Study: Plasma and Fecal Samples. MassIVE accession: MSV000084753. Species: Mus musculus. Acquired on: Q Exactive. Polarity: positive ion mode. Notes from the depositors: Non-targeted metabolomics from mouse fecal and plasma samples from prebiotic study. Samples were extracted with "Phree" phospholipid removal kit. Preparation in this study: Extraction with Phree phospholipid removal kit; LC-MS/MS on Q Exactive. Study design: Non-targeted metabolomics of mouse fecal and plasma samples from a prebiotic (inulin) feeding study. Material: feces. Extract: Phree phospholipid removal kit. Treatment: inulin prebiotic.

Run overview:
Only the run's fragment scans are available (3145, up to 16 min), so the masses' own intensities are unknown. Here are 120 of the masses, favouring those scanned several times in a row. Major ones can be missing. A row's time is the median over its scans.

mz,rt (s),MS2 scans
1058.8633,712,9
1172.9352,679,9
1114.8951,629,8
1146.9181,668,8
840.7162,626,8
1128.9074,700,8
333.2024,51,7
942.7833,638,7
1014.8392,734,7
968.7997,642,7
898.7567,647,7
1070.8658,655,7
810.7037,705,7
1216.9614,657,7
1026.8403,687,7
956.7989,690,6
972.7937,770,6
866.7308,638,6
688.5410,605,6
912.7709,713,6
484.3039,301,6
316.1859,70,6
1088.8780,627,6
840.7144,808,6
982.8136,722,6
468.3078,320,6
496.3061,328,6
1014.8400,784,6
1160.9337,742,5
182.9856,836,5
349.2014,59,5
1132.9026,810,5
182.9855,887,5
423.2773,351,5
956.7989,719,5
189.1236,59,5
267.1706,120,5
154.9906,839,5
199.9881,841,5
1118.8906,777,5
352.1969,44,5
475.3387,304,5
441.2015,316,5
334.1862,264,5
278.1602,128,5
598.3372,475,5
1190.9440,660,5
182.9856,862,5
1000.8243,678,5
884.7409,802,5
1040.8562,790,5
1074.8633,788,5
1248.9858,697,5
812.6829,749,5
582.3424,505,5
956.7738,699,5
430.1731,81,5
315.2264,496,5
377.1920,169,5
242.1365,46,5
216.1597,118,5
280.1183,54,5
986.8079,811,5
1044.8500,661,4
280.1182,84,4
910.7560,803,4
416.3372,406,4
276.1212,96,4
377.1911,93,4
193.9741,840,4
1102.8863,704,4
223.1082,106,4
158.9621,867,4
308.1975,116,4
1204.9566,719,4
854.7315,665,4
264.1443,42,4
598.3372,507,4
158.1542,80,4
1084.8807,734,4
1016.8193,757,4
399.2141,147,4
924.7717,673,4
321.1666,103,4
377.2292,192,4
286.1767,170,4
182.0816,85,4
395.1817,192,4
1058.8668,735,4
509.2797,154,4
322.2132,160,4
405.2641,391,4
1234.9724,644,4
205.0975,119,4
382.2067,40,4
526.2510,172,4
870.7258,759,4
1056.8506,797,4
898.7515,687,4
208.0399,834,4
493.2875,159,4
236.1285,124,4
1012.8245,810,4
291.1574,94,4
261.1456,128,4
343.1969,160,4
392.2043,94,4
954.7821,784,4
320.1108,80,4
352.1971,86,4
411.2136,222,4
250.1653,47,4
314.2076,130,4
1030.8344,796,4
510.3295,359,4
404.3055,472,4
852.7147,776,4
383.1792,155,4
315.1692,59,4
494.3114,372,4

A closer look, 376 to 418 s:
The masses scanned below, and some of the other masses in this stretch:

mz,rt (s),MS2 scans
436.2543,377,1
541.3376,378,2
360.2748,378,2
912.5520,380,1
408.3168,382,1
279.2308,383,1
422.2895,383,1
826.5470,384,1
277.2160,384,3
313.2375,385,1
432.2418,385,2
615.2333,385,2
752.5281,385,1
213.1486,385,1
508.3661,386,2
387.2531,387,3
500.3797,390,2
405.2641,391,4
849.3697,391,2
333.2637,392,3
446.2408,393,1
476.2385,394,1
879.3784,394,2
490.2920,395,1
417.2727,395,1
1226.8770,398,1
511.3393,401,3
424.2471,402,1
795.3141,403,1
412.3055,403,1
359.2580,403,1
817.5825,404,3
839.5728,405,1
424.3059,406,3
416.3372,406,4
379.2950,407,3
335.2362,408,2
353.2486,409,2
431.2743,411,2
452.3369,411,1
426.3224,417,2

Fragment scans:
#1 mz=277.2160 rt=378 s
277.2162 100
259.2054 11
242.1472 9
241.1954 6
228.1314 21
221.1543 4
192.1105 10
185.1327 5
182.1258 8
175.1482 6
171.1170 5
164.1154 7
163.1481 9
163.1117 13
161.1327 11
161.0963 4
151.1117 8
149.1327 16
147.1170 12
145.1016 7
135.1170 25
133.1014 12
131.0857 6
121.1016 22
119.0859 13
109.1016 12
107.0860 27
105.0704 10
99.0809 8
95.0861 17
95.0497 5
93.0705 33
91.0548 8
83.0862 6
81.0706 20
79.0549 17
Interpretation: Ion formula C18H29O2+; adduct and structure open.
Peak formulas, by exact mass: 277.2162 precursor; 259.2054 C18H27O+; 241.1954 C18H25+; 221.1543 C14H21O2+; 175.1482 C13H19+; 163.1481 C12H19+; 163.1117 C11H15O+; 161.1327 C12H17+; 161.0963 C11H13O+; 151.1117 C10H15O+; 149.1327 C11H17+; 147.1170 C11H15+; 145.1016 C11H13+; 135.1170 C10H15+; 133.1014 C10H13+; 131.0857 C10H11+; 121.1016 C9H13+; 119.0859 C9H11+; 109.1016 C8H13+; 107.0860 C8H11+; 105.0704 C8H9+; 99.0809 C6H11O+; 95.0861 C7H11+; 95.0497 C6H7O+; 93.0705 C7H9+; 91.0548 C7H7+; 83.0862 C6H11+; 81.0706 C6H9+; 79.0549 C6H7+

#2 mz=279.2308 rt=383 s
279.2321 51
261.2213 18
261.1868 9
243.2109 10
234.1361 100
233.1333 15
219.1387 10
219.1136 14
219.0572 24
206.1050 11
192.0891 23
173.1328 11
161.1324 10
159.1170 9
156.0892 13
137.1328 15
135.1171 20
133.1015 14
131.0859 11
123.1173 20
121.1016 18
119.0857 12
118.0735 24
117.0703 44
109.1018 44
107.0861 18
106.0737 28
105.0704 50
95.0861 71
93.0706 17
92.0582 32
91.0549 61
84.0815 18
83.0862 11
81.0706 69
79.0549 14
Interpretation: Mass differences fit H2O to 261.2213, 2 H2O to 243.2109. By mass alone: 161.1324 C12H17+, 137.1328 C10H17+, 135.1171 C10H15+, 133.1015 C10H13+, 123.1173 C9H15+, 121.1016 C9H13+, 119.0857 C9H11+, 109.1018 C8H13+, 107.0861 C8H11+, 105.0704 C8H9+, 95.0861 C7H11+, 93.0706 C7H9+, 91.0549 C7H7+, 83.0862 C6H11+, 81.0706 C6H9+, 79.0549 C6H7+. Possible markers: 91.0549 (benzyl or tropylium).

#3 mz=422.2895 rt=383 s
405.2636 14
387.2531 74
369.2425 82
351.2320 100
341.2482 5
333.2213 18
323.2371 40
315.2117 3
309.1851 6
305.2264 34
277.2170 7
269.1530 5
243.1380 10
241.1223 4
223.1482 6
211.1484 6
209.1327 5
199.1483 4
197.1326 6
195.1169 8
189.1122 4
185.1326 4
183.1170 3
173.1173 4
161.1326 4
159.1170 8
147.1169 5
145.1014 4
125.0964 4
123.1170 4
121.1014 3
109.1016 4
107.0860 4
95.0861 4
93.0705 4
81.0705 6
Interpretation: [M+NH4]+ of C24H36O5; a weak lead is 3a-7,12-diketo-cholanic-acid, CC(CCC(=O)O)C1CCC2C3C(=O)CC4CC(O)CCC4(C)C3CC(=O)C12C or something close to it. Class: Steroids and steroid derivatives.
Peak formulas, by exact mass: 405.2636 C24H37O5+; 387.2531 C24H35O4+; 369.2425 C24H33O3+; 351.2320 C24H31O2+; 341.2482 C23H33O2+; 333.2213 C24H29O+; 323.2371 C23H31O+; 309.1851 C21H25O2+; 305.2264 C23H29+; 277.2170 C18H29O2+; 223.1482 C17H19+; 211.1484 C16H19+; 209.1327 C16H17+; 199.1483 C15H19+; 197.1326 C15H17+; 195.1169 C15H15+; 185.1326 C14H17+; 173.1173 C9H17O3+; 159.1170 C12H15+; 147.1169 C11H15+; 125.0964 C8H13O+; 123.1170 C9H15+; 107.0860 C8H11+; 95.0861 C7H11+; 81.0705 C6H9+
Candidates for C24H36O5 [M+NH4]+, with the chance of each: 33% 3a-7,12-diketo-cholanic-acid, CC(CCC(=O)O)C1CCC2C3C(=O)CC4CC(O)CCC4(C)C3CC(=O)C12C; 5% 3alpha-Hydroxy-1,7-dioxo-5beta-cholan-24-oic Acid, CC(CCC(=O)O)C1CCC2C3C(=O)CC4CC(O)CC(=O)C4(C)C3CCC12C; 3% CC(CCC(=O)O)C1CCC2C3CC(=O)C4CC(=O)CCC4(C)C3CC(O)C12C; 59% other

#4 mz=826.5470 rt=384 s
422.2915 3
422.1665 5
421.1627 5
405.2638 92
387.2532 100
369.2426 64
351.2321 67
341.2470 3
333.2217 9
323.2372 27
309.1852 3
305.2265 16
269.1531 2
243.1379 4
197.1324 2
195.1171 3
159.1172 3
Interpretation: Appears at about the same time as scan 3, and the two masses fit one molecule, C24H36O5, as [M+NH4]+ there and [2M+NH4]+ here. [2M+NH4]+ of C24H36O5; a weak lead is 3a-7,12-diketo-cholanic-acid, CC(CCC(=O)O)C1CCC2C3C(=O)CC4CC(O)CCC4(C)C3CC(=O)C12C or something close to it. Class: Steroids and steroid derivatives. This ion alone may not settle the call.
Peak formulas, by exact mass: 405.2638 C24H37O5+; 387.2532 C24H35O4+; 369.2426 C24H33O3+; 351.2321 C24H31O2+; 333.2217 C24H29O+; 323.2372 C23H31O+; 305.2265 C23H29+; 243.1379 C16H19O2+

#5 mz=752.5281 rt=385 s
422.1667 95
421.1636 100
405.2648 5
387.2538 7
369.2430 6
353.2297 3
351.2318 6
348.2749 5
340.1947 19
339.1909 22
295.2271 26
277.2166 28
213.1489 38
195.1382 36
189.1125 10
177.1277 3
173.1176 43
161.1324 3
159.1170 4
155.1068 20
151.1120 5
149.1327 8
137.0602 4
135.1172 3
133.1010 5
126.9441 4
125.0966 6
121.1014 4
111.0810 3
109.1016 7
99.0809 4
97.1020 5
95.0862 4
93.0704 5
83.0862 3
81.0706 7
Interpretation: By mass alone: 149.1327 C11H17+, 133.1010 C10H13+, 125.0966 C8H13O+, 109.1016 C8H13+, 97.1020 C7H13+, 93.0704 C7H9+, 81.0706 C6H9+.

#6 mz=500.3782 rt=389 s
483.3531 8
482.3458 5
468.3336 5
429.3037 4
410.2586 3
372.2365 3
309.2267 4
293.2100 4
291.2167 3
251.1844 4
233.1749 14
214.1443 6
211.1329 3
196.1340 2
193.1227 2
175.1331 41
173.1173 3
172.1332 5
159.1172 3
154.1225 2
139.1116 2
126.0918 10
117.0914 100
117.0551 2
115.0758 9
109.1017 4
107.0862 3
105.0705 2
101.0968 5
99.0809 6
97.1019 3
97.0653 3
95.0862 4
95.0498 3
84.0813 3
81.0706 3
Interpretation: [M+NH4]+ of C24H50O9, probably PPG (8), CC(O)COC(C)COC(C)COC(C)COC(C)COC(C)COC(C)COC(C)CO. Class: Organooxygen compounds.
Peak formulas, by exact mass: 483.3531 C24H51O9+; 233.1749 C12H25O4+; 214.1443 C11H20NO3+; 175.1331 C9H19O3+; 172.1332 C9H18NO2+; 117.0914 C6H13O2+; 115.0758 C6H11O2+; 109.1017 C8H13+; 101.0968 C6H13O+; 99.0809 C6H11O+; 95.0862 C7H11+
Candidates for C24H50O9 [M+NH4]+, with the chance of each: 73% PPG (8), CC(O)COC(C)COC(C)COC(C)COC(C)COC(C)COC(C)COC(C)CO; 5% OCCCOCCCOCCCOCCCOCCCOCCCOCCCOCCCO; 4% CC(O)COC(C)COC(C)COC(C)COCC(C)OCC(C)OCC(C)OCC(C)O; 18% other

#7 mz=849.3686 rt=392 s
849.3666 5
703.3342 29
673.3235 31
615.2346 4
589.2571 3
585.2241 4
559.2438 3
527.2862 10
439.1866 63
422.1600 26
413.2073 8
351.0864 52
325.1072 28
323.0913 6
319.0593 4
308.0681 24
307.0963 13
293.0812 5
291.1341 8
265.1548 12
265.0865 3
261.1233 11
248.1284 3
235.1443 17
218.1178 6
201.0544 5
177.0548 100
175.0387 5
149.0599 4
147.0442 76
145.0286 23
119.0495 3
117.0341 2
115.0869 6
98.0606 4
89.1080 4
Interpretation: Likely formula C47H52N4O11 ([M+H]+, ion C47H53N4O11+).
Peak formulas, by exact mass: 849.3666 precursor; 703.3342 C38H47N4O9+; 673.3235 C37H45N4O8+; 615.2346 C34H35N2O9+; 585.2241 C33H33N2O8+; 439.1866 C24H27N2O6+; 422.1600 C24H24NO6+; 413.2073 C23H29N2O5+; 351.0864 C20H15O6+; 325.1072 C19H17O5+; 323.0913 C19H15O5+; 308.0681 C16H10N3O4+; 307.0963 C19H15O4+; 293.0812 C18H13O4+; 291.1341 C15H19N2O4+; 265.1548 C14H21N2O3+; 261.1233 C14H17N2O3+; 235.1443 C13H19N2O2+; 218.1178 C13H16NO2+; 201.0544 C12H9O3+; 177.0548 C10H9O3+; 175.0387 C10H7O3+; 147.0442 C9H7O2+; 145.0286 C9H5O2+; 115.0869 C5H11N2O+; 98.0606 C5H8NO+

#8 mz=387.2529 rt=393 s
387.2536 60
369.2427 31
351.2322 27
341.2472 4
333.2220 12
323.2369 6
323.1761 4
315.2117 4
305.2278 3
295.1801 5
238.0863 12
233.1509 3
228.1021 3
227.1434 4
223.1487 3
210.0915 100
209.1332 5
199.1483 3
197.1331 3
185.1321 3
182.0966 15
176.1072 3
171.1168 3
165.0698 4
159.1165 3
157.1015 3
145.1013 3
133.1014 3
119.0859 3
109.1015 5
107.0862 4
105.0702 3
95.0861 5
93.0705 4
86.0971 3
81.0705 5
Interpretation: Ion formula C24H35O4+; adduct and structure open.

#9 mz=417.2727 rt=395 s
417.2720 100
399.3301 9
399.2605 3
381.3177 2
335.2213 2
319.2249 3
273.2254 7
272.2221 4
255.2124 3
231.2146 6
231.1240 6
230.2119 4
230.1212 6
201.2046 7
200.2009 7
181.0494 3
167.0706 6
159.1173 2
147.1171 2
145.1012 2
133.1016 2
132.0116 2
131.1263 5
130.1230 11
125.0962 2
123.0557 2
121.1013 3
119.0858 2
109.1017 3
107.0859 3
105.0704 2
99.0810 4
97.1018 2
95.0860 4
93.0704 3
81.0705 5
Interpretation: By mass alone: 159.1173 C12H15+, 147.1171 C11H15+, 145.1012 C11H13+, 133.1016 C10H13+, 130.1230 C7H16NO+, 123.0557 C6H7N2O+, 121.1013 C9H13+, 119.0858 C9H11+, 109.1017 C8H13+, 107.0859 C8H11+, 105.0704 C8H9+, 99.0810 C6H11O+, 97.1018 C7H13+, 95.0860 C7H11+, 93.0704 C7H9+, 81.0705 C6H9+.

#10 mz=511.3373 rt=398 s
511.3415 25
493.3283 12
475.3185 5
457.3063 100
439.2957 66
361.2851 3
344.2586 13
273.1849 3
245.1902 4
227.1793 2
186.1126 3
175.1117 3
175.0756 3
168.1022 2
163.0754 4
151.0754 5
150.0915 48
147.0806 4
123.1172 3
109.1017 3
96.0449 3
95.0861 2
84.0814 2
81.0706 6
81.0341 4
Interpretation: Likely formula C27H46N2O7 ([M+H]+, ion C27H47N2O7+). Class: Fatty Acyls.
Peak formulas, by exact mass: 511.3415 precursor; 493.3283 C27H45N2O6+; 475.3185 C27H43N2O5+; 457.3063 C27H41N2O4+; 439.2957 C27H39N2O3+; 344.2586 C22H34NO2+; 245.1902 C17H25O+; 151.0754 C9H11O2+; 150.0915 C9H12NO+; 147.0806 C10H11O+; 81.0706 C6H9+

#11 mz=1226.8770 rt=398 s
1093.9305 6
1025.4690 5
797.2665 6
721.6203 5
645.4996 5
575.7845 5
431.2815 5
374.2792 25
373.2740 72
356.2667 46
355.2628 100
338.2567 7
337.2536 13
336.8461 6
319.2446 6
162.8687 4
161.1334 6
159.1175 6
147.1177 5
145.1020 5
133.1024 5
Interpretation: By mass alone: 161.1334 C12H17+, 159.1175 C12H15+.

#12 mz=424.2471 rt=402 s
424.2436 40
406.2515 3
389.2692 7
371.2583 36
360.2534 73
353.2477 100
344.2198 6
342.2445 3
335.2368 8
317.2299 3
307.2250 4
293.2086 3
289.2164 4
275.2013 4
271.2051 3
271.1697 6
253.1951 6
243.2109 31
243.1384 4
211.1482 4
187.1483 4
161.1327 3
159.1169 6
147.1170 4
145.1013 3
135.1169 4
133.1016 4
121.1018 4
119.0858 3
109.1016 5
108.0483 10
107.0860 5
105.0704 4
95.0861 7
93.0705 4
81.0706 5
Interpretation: By mass alone: 159.1169 C12H15+, 95.0861 C7H11+.

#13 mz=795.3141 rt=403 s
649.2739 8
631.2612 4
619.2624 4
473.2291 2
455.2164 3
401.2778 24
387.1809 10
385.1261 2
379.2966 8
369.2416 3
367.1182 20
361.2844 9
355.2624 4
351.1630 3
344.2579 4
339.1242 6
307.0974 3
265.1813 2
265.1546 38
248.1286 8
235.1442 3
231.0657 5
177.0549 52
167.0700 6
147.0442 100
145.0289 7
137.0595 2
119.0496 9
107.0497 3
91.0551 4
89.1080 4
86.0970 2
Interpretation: Best ion formula, uncertain: C44H47N2O12+.
Peak formulas, by exact mass: 619.2624 C41H35N2O4+; 387.1809 C22H27O6+; 367.1182 C21H19O6+; 355.2624 C24H35O2+; 339.1242 C20H19O5+; 265.1546 C14H21N2O3+; 248.1286 C14H18NO3+; 231.0657 C13H11O4+; 177.0549 C10H9O3+; 167.0700 C9H11O3+; 147.0442 C9H7O2+; 145.0289 C9H5O2+; 119.0496 C8H7O+; 89.1080 C4H13N2+

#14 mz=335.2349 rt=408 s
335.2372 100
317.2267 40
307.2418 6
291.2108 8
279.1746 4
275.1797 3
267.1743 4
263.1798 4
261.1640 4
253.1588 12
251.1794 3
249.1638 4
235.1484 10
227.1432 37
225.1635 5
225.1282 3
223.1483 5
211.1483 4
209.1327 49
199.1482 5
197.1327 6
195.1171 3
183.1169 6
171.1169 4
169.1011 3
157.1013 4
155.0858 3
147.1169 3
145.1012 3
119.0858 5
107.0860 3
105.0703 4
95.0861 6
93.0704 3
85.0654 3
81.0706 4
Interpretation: Best ion formula, uncertain: C24H31O+.
Peak formulas, by exact mass: 335.2372 precursor; 317.2267 C24H29+; 307.2418 C23H31+; 291.2108 C22H27+; 279.1746 C20H23O+; 275.1797 C21H23+; 267.1743 C19H23O+; 263.1798 C20H23+; 261.1640 C20H21+; 253.1588 C18H21O+; 251.1794 C19H23+; 249.1638 C19H21+; 235.1484 C18H19+; 227.1432 C16H19O+; 225.1635 C17H21+; 225.1282 C16H17O+; 223.1483 C17H19+; 211.1483 C16H19+; 209.1327 C16H17+; 199.1482 C15H19+; 197.1327 C15H17+; 195.1171 C15H15+; 183.1169 C14H15+; 171.1169 C13H15+; 169.1011 C13H13+; 157.1013 C12H13+; 155.0858 C12H11+; 147.1169 C11H15+; 145.1012 C11H13+; 119.0858 C9H11+; 107.0860 C8H11+; 105.0703 C8H9+; 95.0861 C7H11+; 93.0704 C7H9+; 85.0654 C5H9O+; 81.0706 C6H9+

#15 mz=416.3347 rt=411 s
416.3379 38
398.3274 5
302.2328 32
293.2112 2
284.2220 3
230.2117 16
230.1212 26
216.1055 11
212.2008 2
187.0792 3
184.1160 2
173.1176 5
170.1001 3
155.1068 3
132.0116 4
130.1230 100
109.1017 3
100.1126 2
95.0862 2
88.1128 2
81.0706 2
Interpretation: Best ion formula, uncertain: C23H46NO5+.
Peak formulas, by exact mass: 416.3379 precursor; 398.3274 C23H44NO4+; 302.2328 C16H32NO4+; 230.2117 C13H28NO2+; 173.1176 C9H17O3+; 130.1230 C7H16NO+

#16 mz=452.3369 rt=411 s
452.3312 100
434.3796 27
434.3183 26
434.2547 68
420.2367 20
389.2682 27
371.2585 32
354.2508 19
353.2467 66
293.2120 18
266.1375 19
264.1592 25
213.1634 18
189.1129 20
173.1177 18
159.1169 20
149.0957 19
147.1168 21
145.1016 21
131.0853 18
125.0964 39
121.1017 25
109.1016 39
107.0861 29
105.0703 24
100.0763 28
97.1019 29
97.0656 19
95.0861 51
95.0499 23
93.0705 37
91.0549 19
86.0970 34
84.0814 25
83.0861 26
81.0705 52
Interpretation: Best ion formula, uncertain: C26H46NO5+.
Peak formulas, by exact mass: 389.2682 C24H37O4+; 371.2585 C24H35O3+; 353.2467 C24H33O2+; 293.2120 C18H29O3+; 264.1592 C15H22NO3+; 213.1634 C16H21+; 189.1129 C9H17O4+; 173.1177 C9H17O3+; 159.1169 C12H15+; 149.0957 C10H13O+; 147.1168 C11H15+; 145.1016 C11H13+; 131.0853 C10H11+; 125.0964 C8H13O+; 121.1017 C9H13+; 109.1016 C8H13+; 107.0861 C8H11+; 105.0703 C8H9+; 100.0763 C5H10NO+; 97.1019 C7H13+; 97.0656 C6H9O+; 95.0861 C7H11+; 95.0499 C6H7O+; 93.0705 C7H9+; 91.0549 C7H7+; 86.0970 C5H12N+; 84.0814 C5H10N+; 83.0861 C6H11+; 81.0705 C6H9+

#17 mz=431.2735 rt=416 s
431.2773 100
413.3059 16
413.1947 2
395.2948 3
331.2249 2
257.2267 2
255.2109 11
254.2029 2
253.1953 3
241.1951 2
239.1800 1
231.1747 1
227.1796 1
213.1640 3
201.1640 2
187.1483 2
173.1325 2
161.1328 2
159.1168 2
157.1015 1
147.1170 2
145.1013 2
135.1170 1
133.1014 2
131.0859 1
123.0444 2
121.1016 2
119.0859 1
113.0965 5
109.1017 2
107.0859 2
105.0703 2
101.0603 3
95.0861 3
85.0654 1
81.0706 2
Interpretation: By mass alone: 173.1325 C13H17+, 161.1328 C12H17+, 159.1168 C12H15+, 157.1015 C12H13+, 147.1170 C11H15+, 145.1013 C11H13+, 135.1170 C10H15+, 133.1014 C10H13+, 131.0859 C10H11+, 123.0444 C7H7O2+, 121.1016 C9H13+, 119.0859 C9H11+, 113.0965 C7H13O+, 109.1017 C8H13+, 107.0859 C8H11+, 105.0703 C8H9+, 101.0603 C5H9O2+, 95.0861 C7H11+, 85.0654 C5H9O+, 81.0706 C6H9+.

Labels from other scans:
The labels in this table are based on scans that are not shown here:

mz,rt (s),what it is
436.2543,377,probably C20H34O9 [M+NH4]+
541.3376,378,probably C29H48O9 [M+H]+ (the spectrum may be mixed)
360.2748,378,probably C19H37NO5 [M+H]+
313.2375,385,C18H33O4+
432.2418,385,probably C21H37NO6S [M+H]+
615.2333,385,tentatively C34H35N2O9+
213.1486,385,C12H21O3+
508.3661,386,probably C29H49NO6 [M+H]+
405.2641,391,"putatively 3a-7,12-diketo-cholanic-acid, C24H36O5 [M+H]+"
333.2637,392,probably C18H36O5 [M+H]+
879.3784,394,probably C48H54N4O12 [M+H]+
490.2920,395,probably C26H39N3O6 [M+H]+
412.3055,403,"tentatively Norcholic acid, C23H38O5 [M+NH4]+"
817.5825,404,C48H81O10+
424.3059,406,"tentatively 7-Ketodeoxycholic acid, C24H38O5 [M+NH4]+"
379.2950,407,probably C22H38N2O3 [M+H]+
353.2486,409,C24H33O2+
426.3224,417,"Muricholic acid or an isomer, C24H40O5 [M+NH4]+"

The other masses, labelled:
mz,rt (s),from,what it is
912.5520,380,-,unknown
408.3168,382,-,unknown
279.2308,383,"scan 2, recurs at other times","unknown (perhaps background, or a peak's tail)"
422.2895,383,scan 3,"tentatively 3a-7,12-diketo-cholanic-acid or an isomer, C24H36O5 [M+NH4]+"
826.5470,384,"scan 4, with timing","probably [2M+NH4]+ of the molecule that gives 422.2895 (tentatively 3a-7,12-diketo-cholanic-acid or an isomer)"
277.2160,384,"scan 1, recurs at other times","C18H29O2+ (perhaps background, or a peak's tail)"
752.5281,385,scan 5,unknown
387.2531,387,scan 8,probably C24H35O4+
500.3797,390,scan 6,"likely PPG (8), C24H50O9 [M+NH4]+, usually a lab contaminant"
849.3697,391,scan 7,probably C47H52N4O11 [M+H]+
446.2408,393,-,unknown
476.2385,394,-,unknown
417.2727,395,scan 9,unknown
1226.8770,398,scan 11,unknown
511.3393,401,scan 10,probably C27H46N2O7 [M+H]+
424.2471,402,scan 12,unknown
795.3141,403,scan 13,tentatively C44H47N2O12+
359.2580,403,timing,probably [M+H-2H2O]+ of the molecule that gives 412.3055 (tentatively Norcholic acid)
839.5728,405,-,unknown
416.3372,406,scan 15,tentatively C23H46NO5+
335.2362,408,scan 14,tentatively C24H31O+
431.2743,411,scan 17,unknown
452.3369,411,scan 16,tentatively C26H46NO5+

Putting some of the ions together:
- At 383 s, 2 masses probably come from one molecule, tentatively 3a-7,12-diketo-cholanic-acid or an isomer (C24H36O5): 422.2895 [M+NH4]+ and 826.5470 [2M+NH4]+.
- At 403 s, 2 masses probably come from one molecule, tentatively Norcholic acid (C23H38O5): 412.3055 [M+NH4]+ and 359.2580 [M+H-2H2O]+.